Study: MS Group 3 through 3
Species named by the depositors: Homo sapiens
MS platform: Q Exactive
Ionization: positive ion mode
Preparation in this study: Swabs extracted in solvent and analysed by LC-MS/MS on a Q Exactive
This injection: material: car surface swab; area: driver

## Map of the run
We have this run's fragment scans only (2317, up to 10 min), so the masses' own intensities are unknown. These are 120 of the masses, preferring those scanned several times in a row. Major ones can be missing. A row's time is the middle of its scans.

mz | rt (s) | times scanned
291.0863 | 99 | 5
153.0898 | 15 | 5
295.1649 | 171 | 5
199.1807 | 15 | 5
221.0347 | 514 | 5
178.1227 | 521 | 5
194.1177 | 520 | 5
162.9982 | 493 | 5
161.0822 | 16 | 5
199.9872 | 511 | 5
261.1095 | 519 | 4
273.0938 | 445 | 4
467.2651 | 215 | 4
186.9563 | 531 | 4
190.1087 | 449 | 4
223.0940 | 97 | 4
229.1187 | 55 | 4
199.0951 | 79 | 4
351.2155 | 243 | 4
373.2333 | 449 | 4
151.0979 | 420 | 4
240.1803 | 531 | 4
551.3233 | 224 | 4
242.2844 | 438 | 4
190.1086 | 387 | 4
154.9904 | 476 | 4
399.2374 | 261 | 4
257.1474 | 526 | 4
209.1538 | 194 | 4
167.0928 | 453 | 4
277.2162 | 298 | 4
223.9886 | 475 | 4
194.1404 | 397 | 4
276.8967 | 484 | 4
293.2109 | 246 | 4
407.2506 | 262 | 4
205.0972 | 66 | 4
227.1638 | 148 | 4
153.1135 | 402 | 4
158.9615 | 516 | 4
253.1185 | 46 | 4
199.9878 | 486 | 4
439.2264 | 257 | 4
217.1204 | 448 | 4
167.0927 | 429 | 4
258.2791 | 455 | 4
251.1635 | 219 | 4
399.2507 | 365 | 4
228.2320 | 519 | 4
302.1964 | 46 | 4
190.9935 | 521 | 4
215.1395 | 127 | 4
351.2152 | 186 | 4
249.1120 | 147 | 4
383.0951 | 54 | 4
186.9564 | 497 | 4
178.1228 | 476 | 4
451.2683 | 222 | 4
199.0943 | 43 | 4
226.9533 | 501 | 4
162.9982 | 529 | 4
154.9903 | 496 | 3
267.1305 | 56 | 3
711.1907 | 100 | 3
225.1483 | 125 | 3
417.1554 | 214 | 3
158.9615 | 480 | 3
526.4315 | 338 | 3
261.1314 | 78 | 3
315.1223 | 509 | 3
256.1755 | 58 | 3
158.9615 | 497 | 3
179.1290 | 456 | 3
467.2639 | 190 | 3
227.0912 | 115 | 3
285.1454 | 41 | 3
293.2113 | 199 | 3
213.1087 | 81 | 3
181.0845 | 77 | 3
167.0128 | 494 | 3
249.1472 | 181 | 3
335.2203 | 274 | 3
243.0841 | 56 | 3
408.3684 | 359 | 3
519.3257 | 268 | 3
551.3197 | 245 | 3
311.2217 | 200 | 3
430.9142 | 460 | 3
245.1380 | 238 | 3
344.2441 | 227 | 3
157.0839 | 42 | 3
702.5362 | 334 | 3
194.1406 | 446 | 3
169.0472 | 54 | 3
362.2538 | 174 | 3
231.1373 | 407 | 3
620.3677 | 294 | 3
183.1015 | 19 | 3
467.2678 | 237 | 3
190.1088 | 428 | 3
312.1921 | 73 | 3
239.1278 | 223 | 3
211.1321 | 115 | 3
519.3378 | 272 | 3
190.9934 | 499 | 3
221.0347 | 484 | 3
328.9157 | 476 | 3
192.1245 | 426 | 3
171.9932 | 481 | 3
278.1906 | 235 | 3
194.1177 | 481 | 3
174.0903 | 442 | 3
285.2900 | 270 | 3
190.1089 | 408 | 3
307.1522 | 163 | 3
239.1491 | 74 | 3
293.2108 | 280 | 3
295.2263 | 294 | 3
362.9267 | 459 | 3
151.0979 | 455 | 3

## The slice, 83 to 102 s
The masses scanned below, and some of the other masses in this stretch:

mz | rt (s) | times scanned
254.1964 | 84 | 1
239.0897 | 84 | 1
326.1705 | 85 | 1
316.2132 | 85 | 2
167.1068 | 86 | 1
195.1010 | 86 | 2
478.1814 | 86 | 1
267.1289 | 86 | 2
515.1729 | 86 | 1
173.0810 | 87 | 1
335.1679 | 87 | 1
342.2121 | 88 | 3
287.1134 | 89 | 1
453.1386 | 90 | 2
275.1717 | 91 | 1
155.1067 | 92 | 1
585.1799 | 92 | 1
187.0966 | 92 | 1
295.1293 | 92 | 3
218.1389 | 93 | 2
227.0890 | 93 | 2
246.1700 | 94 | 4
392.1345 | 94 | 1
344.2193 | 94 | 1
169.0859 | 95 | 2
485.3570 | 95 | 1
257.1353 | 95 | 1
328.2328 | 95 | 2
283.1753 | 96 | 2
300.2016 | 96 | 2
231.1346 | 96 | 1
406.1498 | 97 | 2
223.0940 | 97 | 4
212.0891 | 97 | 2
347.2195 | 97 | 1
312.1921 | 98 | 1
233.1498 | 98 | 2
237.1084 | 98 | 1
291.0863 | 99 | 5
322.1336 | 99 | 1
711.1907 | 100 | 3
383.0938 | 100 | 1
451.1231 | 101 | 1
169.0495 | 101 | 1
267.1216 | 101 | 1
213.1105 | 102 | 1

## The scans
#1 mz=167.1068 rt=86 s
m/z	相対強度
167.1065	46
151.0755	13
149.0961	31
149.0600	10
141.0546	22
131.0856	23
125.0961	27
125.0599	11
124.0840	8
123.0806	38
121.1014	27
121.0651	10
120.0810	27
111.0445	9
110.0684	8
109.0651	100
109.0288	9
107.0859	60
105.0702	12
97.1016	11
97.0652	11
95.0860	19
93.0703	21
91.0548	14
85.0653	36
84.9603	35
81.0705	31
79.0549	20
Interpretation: The ion is best explained as C10H15O2+.
Peak formulas, by exact mass: 79.0549 = C6H7+ loss of C4H8O2; 81.0705 = C6H9+ loss of C4H6O2; 85.0653 = C5H9O+ loss of C5H6O; 91.0548 = C7H7+ loss of C3H8O2; 93.0703 = C7H9+ loss of C3H6O2; 95.0860 = C7H11+ loss of C3H4O2; 97.0652 = C6H9O+ loss of C4H6O; 97.1016 = C7H13+ loss of C3H2O2; 105.0702 = C8H9+ loss of C2H6O2; 107.0859 = C8H11+ loss of C2H4O2; 109.0288 = C6H5O2+ loss of C4H10; 109.0651 = C7H9O+ loss of C3H6O; 111.0445 = C6H7O2+ loss of C4H8; 121.0651 = C8H9O+ loss of C2H6O; 121.1014 = C9H13+ loss of CH2O2; 125.0599 = C7H9O2+ loss of C3H6; 125.0961 = C8H13O+ loss of C2H2O; 131.0856 = C10H11+ loss of 2 H2O; 149.0961 = C10H13O+ loss of H2O; 151.0755 = C9H11O2+ loss of CH4; 167.1065 = C10H15O2+ (precursor)

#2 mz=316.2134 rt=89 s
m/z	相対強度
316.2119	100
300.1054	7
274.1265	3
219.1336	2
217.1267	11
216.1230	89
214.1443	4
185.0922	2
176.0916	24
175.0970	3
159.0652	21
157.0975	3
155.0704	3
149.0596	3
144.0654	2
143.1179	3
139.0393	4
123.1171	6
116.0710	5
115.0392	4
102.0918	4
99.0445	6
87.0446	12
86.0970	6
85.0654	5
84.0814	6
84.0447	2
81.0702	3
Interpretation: [M+H]+ of C16H29NO5; best candidate, uncertain: COC(=O)CCC(=O)OCCN1C(C)(C)CC(O)CC1(C)C. Confidence 0.62.
Peak formulas, by exact mass: 84.0814 = C5H10N+; 85.0654 = C5H9O+; 86.0970 = C5H12N+; 87.0446 = C4H7O2+; 99.0445 = C5H7O2+; 102.0918 = C5H12NO+; 115.0392 = C5H7O3+; 116.0710 = C5H10NO2+; 123.1171 = C9H15+; 139.0393 = C7H7O3+; 159.0652 = C7H11O4+; 176.0916 = C7H14NO4+; 214.1443 = C11H20NO3+; 216.1230 = C10H18NO4+; 316.2119 = C16H30NO5+ (precursor)
Possible structures for C16H29NO5 [M+H]+ (probability): COC(=O)CCC(=O)OCCN1C(C)(C)CC(O)CC1(C)C, p=0.62; C=C(CC(=O)OC)OOCCN1C(C)(C)CC(O)CC1(C)C, p=0.06; COC(=O)CCC(=O)OCCN1C(C)(C)CCC(O)C1(C)C, p=0.03; none of these, p=0.29

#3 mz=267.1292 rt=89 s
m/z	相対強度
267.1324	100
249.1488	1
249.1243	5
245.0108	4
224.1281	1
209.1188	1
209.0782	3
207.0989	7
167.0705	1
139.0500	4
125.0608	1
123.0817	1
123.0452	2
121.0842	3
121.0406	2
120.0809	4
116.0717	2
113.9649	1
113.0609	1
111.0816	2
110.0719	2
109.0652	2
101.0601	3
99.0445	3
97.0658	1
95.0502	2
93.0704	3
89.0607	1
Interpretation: Small ions: 120.0809 C8H10N+.

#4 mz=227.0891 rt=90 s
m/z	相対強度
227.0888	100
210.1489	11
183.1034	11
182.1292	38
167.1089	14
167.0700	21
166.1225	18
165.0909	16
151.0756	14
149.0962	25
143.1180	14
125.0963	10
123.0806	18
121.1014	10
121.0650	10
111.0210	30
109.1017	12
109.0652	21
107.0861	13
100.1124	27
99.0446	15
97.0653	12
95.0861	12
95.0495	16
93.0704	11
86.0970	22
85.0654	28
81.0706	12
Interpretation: Small ions: 125.0963 C8H13O+, 99.0446 C5H7O2+, 97.0653 C6H9O+, 95.0861 C7H11+, 85.0654 C5H9O+, 81.0706 C6H9+.

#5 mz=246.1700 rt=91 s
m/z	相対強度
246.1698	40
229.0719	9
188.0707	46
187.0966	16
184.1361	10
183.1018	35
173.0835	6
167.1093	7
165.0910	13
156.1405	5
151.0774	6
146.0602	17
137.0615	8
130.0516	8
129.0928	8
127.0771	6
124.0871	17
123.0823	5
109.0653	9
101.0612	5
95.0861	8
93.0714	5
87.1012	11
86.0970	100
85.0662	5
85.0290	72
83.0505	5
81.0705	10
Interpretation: Tentative composition C12H24NO4+. Confidence 0.90.
Peak formulas, by exact mass: 81.0705 = C6H9+; 85.0290 = C4H5O2+; 86.0970 = C5H12N+; 95.0861 = C7H11+; 109.0653 = C7H9O+; 165.0910 = C10H13O2+; 183.1018 = C10H15O3+; 187.0966 = C9H15O4+ loss of C3H9N; 246.1698 = C12H24NO4+ (precursor)

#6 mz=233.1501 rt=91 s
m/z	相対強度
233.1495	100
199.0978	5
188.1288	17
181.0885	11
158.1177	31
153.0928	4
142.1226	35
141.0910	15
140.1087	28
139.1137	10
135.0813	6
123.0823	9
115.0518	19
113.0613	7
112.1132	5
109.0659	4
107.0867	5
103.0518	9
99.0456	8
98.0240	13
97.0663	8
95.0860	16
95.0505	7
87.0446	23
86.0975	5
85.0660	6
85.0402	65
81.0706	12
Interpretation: Tentative composition C10H21N2O4+. A better scan would help confirm this. Confidence 0.86.
Peak formulas, by exact mass: 81.0706 = C6H9+; 85.0402 = C3H5N2O+; 86.0975 = C5H12N+; 87.0446 = C4H7O2+; 95.0860 = C7H11+; 98.0240 = C4H4NO2+; 107.0867 = C8H11+; 109.0659 = C7H9O+; 112.1132 = C7H14N+; 135.0813 = C9H11O+; 141.0910 = C8H13O2+ loss of C2H8N2O2; 142.1226 = C8H16NO+ loss of C2H5NO3; 158.1177 = C8H16NO2+ loss of C2H5NO2; 188.1288 = C9H18NO3+ loss of CH3NO; 233.1495 = C10H21N2O4+ (precursor)

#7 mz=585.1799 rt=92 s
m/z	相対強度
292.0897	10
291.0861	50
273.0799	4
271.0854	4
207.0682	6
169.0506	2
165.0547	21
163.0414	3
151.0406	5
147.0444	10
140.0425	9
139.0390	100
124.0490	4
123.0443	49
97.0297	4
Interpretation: Ion formula C26H33O15+; adduct and structure open. Confidence 1.00.
Peak formulas, by exact mass: 123.0443 = C7H7O2+; 139.0390 = C7H7O3+; 147.0444 = C9H7O2+; 165.0547 = C9H9O3+; 291.0861 = C15H15O6+

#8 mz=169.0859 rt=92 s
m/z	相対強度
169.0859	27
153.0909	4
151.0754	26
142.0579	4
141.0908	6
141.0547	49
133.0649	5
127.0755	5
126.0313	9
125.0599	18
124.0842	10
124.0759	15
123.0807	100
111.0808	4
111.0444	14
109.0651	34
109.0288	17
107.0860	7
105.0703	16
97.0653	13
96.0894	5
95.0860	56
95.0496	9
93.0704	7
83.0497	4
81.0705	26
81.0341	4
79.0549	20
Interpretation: Ion formula C9H13O3+; adduct and structure open. Confidence 1.00.
Peak formulas, by exact mass: 79.0549 = C6H7+ loss of C3H6O3; 81.0341 = C5H5O+ loss of C4H8O2; 81.0705 = C6H9+ loss of C3H4O3; 83.0497 = C5H7O+ loss of C4H6O2; 93.0704 = C7H9+ loss of C2H4O3; 95.0496 = C6H7O+ loss of C3H6O2; 95.0860 = C7H11+ loss of C2H2O3; 97.0653 = C6H9O+ loss of C3H4O2; 105.0703 = C8H9+ loss of CH2O2 + H2O; 107.0860 = C8H11+ loss of CH2O3; 109.0288 = C6H5O2+ loss of C3H8O; 109.0651 = C7H9O+ loss of C2H4O2; 111.0444 = C6H7O2+ loss of C3H6O; 111.0808 = C7H11O+ loss of C2H2O2; 125.0599 = C7H9O2+ loss of C2H4O; 127.0755 = C7H11O2+ loss of C2H2O; 133.0649 = C9H9O+ loss of 2 H2O; 141.0547 = C7H9O3+ loss of C2H4; 141.0908 = C8H13O2+ loss of CO; 151.0754 = C9H11O2+ loss of H2O; 169.0859 = C9H13O3+ (precursor)

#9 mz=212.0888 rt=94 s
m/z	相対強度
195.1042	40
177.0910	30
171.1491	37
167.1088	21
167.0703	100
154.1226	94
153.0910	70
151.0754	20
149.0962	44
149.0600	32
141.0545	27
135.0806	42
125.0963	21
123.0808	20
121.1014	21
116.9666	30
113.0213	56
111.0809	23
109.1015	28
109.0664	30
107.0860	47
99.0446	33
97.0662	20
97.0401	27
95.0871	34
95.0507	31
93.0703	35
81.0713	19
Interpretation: Small ions: 111.0809 C7H11O+, 99.0446 C5H7O2+.

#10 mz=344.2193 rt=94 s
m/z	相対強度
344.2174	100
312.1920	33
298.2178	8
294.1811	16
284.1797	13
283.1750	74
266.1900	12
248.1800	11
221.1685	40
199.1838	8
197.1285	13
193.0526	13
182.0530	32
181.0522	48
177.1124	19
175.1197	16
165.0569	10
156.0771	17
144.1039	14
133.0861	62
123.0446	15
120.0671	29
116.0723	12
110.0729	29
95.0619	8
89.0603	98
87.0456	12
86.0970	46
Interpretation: Small ions: 156.0771 C6H10N3O2+, 133.0861 C6H13O3+, 123.0446 C7H7O2+, 89.0603 C4H9O2+, 86.0970 C5H12N+.

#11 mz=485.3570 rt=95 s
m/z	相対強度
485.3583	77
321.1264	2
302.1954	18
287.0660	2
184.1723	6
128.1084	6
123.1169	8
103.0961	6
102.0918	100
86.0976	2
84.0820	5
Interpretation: Small ions: 123.1169 C9H15+, 102.0918 C5H12NO+.

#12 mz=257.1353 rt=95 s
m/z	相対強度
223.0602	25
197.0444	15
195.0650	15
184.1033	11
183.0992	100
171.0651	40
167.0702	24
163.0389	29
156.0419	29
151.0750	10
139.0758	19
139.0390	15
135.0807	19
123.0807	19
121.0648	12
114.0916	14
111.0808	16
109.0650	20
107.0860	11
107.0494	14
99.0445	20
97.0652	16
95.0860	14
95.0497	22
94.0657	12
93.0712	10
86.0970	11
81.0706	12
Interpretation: Small ions: 107.0860 C8H11+, 95.0860 C7H11+, 81.0706 C6H9+.

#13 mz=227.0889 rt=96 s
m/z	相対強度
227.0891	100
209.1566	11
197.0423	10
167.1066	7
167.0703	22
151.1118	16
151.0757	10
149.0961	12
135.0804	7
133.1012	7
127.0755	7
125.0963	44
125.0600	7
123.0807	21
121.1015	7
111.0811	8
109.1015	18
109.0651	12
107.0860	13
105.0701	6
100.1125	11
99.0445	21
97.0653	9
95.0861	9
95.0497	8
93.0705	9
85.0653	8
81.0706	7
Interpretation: Small ions: 127.0755 C7H11O2+, 125.0963 C8H13O+, 111.0811 C7H11O+, 99.0445 C5H7O2+, 97.0653 C6H9O+, 95.0861 C7H11+, 85.0653 C5H9O+, 81.0706 C6H9+.

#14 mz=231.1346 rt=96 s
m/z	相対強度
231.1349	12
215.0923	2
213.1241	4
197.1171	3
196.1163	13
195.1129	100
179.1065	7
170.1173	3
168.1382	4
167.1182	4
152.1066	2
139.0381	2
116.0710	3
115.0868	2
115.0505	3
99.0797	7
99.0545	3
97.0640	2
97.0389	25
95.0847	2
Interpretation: Neutral losses: 2 H2O to 195.1129. Tentative formulas, best first: C10H19N2O4+ 0.63. The first would be C10H18N2O4 as [M+H]+. Assuming C10H19N2O4+: assigned ions: 195.1129 C10H15N2O2+, 99.0797 C6H11O+, 97.0389 C4H5N2O+.

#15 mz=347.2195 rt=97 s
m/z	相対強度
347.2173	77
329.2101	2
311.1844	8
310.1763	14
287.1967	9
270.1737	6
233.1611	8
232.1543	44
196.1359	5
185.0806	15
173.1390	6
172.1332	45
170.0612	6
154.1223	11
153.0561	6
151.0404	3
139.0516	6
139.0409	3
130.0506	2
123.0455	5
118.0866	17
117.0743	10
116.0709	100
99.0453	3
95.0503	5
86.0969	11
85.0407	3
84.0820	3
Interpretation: Small ions: 118.0866 C5H12NO2+, 116.0709 C5H10NO2+, 86.0969 C5H12N+.

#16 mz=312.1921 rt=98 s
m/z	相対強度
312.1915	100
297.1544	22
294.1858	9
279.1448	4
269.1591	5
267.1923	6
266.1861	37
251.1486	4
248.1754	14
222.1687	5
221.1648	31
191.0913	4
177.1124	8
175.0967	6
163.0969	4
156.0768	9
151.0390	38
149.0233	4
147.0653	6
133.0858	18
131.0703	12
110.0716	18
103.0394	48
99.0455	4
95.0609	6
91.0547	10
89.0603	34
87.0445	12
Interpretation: C15H26N3O4+; most likely C15H25N3O4 as [M+H]+. No structure assigned. Confidence 0.86.
Peak formulas, by exact mass: 87.0445 = C4H7O2+; 91.0547 = C7H7+; 95.0609 = C5H7N2+; 103.0394 = C4H7O3+; 110.0716 = C5H8N3+; 131.0703 = C6H11O3+; 147.0653 = C6H11O4+; 149.0233 = C8H5O3+; 151.0390 = C8H7O3+; 156.0768 = C6H10N3O2+; 163.0969 = C7H15O4+; 175.0967 = C8H15O4+; 221.1648 = C13H21N2O+ loss of C2H5NO3; 248.1754 = C14H22N3O+ loss of CH2O2 + H2O; 266.1861 = C14H24N3O2+ loss of CH2O2; 312.1915 = C15H26N3O4+ (precursor)

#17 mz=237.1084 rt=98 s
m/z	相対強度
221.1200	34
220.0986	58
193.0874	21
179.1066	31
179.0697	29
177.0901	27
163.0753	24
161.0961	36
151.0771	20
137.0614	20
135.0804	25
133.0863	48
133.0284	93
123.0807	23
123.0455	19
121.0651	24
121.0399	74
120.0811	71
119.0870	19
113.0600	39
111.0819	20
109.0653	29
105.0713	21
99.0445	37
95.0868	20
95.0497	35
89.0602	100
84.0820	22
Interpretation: Small ions: 133.0863 C6H13O3+, 113.0600 C6H9O2+, 109.0653 C7H9O+, 99.0445 C5H7O2+, 95.0497 C6H7O+, 89.0602 C4H9O2+.

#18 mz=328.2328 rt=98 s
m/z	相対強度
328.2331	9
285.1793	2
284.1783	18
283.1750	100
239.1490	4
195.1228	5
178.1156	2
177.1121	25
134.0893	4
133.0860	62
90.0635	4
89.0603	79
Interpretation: [M+NH4]+ of C14H30O7; best candidate, uncertain: CCOCCOCCOCCOCCOCCOCCO. Confidence 0.62.
Peak formulas, by exact mass: 89.0603 = C4H9O2+; 133.0860 = C6H13O3+; 177.1121 = C8H17O4+; 195.1228 = C8H19O5+; 283.1750 = C12H27O7+ loss of C2H7N; 328.2331 = C14H34NO7+ (precursor)
Possible structures for C14H30O7 [M+NH4]+ (probability): CCOCCOCCOCCOCCOCCOCCO, p=0.62; none of these, p=0.38

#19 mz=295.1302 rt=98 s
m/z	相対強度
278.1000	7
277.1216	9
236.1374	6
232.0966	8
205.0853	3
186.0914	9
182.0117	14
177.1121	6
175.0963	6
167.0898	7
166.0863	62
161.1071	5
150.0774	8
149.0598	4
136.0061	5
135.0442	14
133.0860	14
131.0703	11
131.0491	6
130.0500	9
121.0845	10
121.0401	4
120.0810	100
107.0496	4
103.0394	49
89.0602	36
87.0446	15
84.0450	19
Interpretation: Small ions: 161.1071 C10H13N2+, 150.0774 C6H8N5+, 133.0860 C6H13O3+, 131.0703 C6H11O3+, 130.0500 C5H8NO3+, 120.0810 C8H10N+, 103.0394 C4H7O3+, 89.0602 C4H9O2+, 87.0446 C4H7O2+, 84.0450 C4H6NO+. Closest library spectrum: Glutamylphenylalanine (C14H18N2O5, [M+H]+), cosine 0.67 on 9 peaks; too weak to name it.

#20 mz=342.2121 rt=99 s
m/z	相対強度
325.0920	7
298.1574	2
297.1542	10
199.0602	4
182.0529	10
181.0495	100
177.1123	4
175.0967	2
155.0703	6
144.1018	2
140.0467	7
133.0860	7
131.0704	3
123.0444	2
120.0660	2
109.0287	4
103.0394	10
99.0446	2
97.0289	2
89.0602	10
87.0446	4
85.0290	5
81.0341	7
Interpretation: Tentative composition C14H32NO8+. Confidence 0.67.
Peak formulas, by exact mass: 81.0341 = C5H5O+; 85.0290 = C4H5O2+; 87.0446 = C4H7O2+; 89.0602 = C4H9O2+; 103.0394 = C4H7O3+; 133.0860 = C6H13O3+; 155.0703 = C8H11O3+; 181.0495 = C9H9O4+; 297.1542 = C12H25O8+ loss of C2H7N

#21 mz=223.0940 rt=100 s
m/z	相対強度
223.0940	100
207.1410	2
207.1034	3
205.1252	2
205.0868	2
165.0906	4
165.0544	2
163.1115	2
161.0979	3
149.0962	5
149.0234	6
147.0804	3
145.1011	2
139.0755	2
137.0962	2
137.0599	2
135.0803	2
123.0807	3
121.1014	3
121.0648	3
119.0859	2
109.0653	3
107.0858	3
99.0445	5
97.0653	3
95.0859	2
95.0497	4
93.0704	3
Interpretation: Tentative composition C10H16NaO4+. Confidence 0.56.
Peak formulas, by exact mass: 93.0704 = C7H9+; 95.0497 = C6H7O+; 95.0859 = C7H11+; 97.0653 = C6H9O+; 99.0445 = C5H7O2+; 107.0858 = C8H11+; 109.0653 = C7H9O+; 119.0859 = C9H11+; 121.0648 = C8H9O+; 121.1014 = C9H13+; 135.0803 = C9H11O+; 137.0599 = C8H9O2+; 137.0962 = C9H13O+ loss of CH3NaO3; 139.0755 = C8H11O2+ loss of C2H5NaO2; 147.0804 = C10H11O+; 149.0962 = C10H13O+; 165.0906 = C10H13O2+; 223.0940 = C10H16NaO4+ (precursor)

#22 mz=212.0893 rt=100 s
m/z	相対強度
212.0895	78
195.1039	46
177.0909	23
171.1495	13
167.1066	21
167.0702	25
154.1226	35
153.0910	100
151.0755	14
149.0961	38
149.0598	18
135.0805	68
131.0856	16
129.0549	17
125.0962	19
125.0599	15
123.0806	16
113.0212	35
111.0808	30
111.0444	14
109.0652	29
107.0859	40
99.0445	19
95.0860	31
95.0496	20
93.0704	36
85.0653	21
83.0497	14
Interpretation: Tentative composition C8H15NNaO4+.

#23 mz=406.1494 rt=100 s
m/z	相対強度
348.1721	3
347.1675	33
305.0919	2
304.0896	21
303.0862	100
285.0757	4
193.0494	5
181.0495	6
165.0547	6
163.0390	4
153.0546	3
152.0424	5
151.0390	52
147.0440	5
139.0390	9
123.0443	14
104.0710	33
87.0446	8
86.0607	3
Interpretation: C20H24NO8+; most likely C20H23NO8 as [M+H]+. No structure assigned. Confidence 0.75.
Peak formulas, by exact mass: 87.0446 = C4H7O2+; 104.0710 = C4H10NO2+; 123.0443 = C7H7O2+; 139.0390 = C7H7O3+; 147.0440 = C9H7O2+; 151.0390 = C8H7O3+; 163.0390 = C9H7O3+; 165.0547 = C9H9O3+; 181.0495 = C9H9O4+; 193.0494 = C10H9O4+; 285.0757 = C16H13O5+; 303.0862 = C16H15O6+
Possible structures for C20H23NO8 [M+H]+ (probability): O=C(O)CCCNCc1c(O)cc(O)c2c1OC(c1ccc(O)c(O)c1)C(O)C2 (in silico), p=0.14; none of these, p=0.86

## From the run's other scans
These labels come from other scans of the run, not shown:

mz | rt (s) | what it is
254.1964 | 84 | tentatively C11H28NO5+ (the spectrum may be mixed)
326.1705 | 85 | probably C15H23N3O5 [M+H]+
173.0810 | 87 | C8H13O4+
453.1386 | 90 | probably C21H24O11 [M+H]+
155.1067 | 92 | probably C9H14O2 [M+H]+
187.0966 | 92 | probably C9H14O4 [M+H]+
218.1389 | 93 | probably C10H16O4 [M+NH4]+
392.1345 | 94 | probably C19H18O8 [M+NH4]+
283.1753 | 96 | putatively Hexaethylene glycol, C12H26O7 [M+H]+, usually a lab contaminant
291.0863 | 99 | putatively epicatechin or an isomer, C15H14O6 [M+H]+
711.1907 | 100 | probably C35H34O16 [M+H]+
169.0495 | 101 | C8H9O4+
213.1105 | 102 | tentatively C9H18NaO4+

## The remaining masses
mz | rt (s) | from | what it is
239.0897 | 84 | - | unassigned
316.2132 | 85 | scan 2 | tentatively COC(=O)CCC(=O)OCCN1C(C)(C)CC(O)CC1(C)C, C16H29NO5 [M+H]+, usually a lab contaminant
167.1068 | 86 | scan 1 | C10H15O2+
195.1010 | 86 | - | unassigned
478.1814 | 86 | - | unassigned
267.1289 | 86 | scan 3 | unassigned
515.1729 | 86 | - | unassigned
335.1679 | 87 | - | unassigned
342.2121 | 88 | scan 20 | tentatively C14H32NO8+
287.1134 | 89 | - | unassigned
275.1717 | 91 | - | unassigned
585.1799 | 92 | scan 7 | C26H33O15+
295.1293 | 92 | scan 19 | unassigned
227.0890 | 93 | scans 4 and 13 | unassigned
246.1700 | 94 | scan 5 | tentatively C12H24NO4+
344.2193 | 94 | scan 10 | unassigned
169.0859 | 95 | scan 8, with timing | probably [M+H-H2O]+ of the molecule that gives 187.0966 (C9H14O4)
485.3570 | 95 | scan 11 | unassigned
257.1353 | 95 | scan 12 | unassigned
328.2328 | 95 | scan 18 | tentatively CCOCCOCCOCCOCCOCCOCCO, C14H30O7 [M+NH4]+, usually a lab contaminant
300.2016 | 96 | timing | probably [M+NH4]+ of the molecule that gives 283.1753 (putatively Hexaethylene glycol), usually a lab contaminant
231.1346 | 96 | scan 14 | unassigned
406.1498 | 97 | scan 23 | probably C20H23NO8 [M+H]+
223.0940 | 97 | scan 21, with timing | probably [M+Na]+ of the molecule that gives 218.1389 (C10H16O4)
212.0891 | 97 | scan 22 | tentatively C8H15NNaO4+
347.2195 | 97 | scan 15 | unassigned
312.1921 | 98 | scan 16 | probably C15H25N3O4 [M+H]+
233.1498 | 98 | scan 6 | tentatively C10H21N2O4+
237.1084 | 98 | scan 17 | unassigned
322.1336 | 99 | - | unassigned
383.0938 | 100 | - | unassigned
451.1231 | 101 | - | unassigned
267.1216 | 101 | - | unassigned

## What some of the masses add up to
- At 92 s, 2 masses probably come from one molecule, C9H14O4: 187.0966 [M+H]+ and 169.0859 [M+H-H2O]+.
- At 93 s, 2 masses probably come from one molecule, C10H16O4: 218.1389 [M+NH4]+ and 223.0940 [M+Na]+.
- At 96 s, 2 masses probably come from one molecule, putatively Hexaethylene glycol (C12H26O7), usually a lab contaminant: 283.1753 [M+H]+ and 300.2016 [M+NH4]+.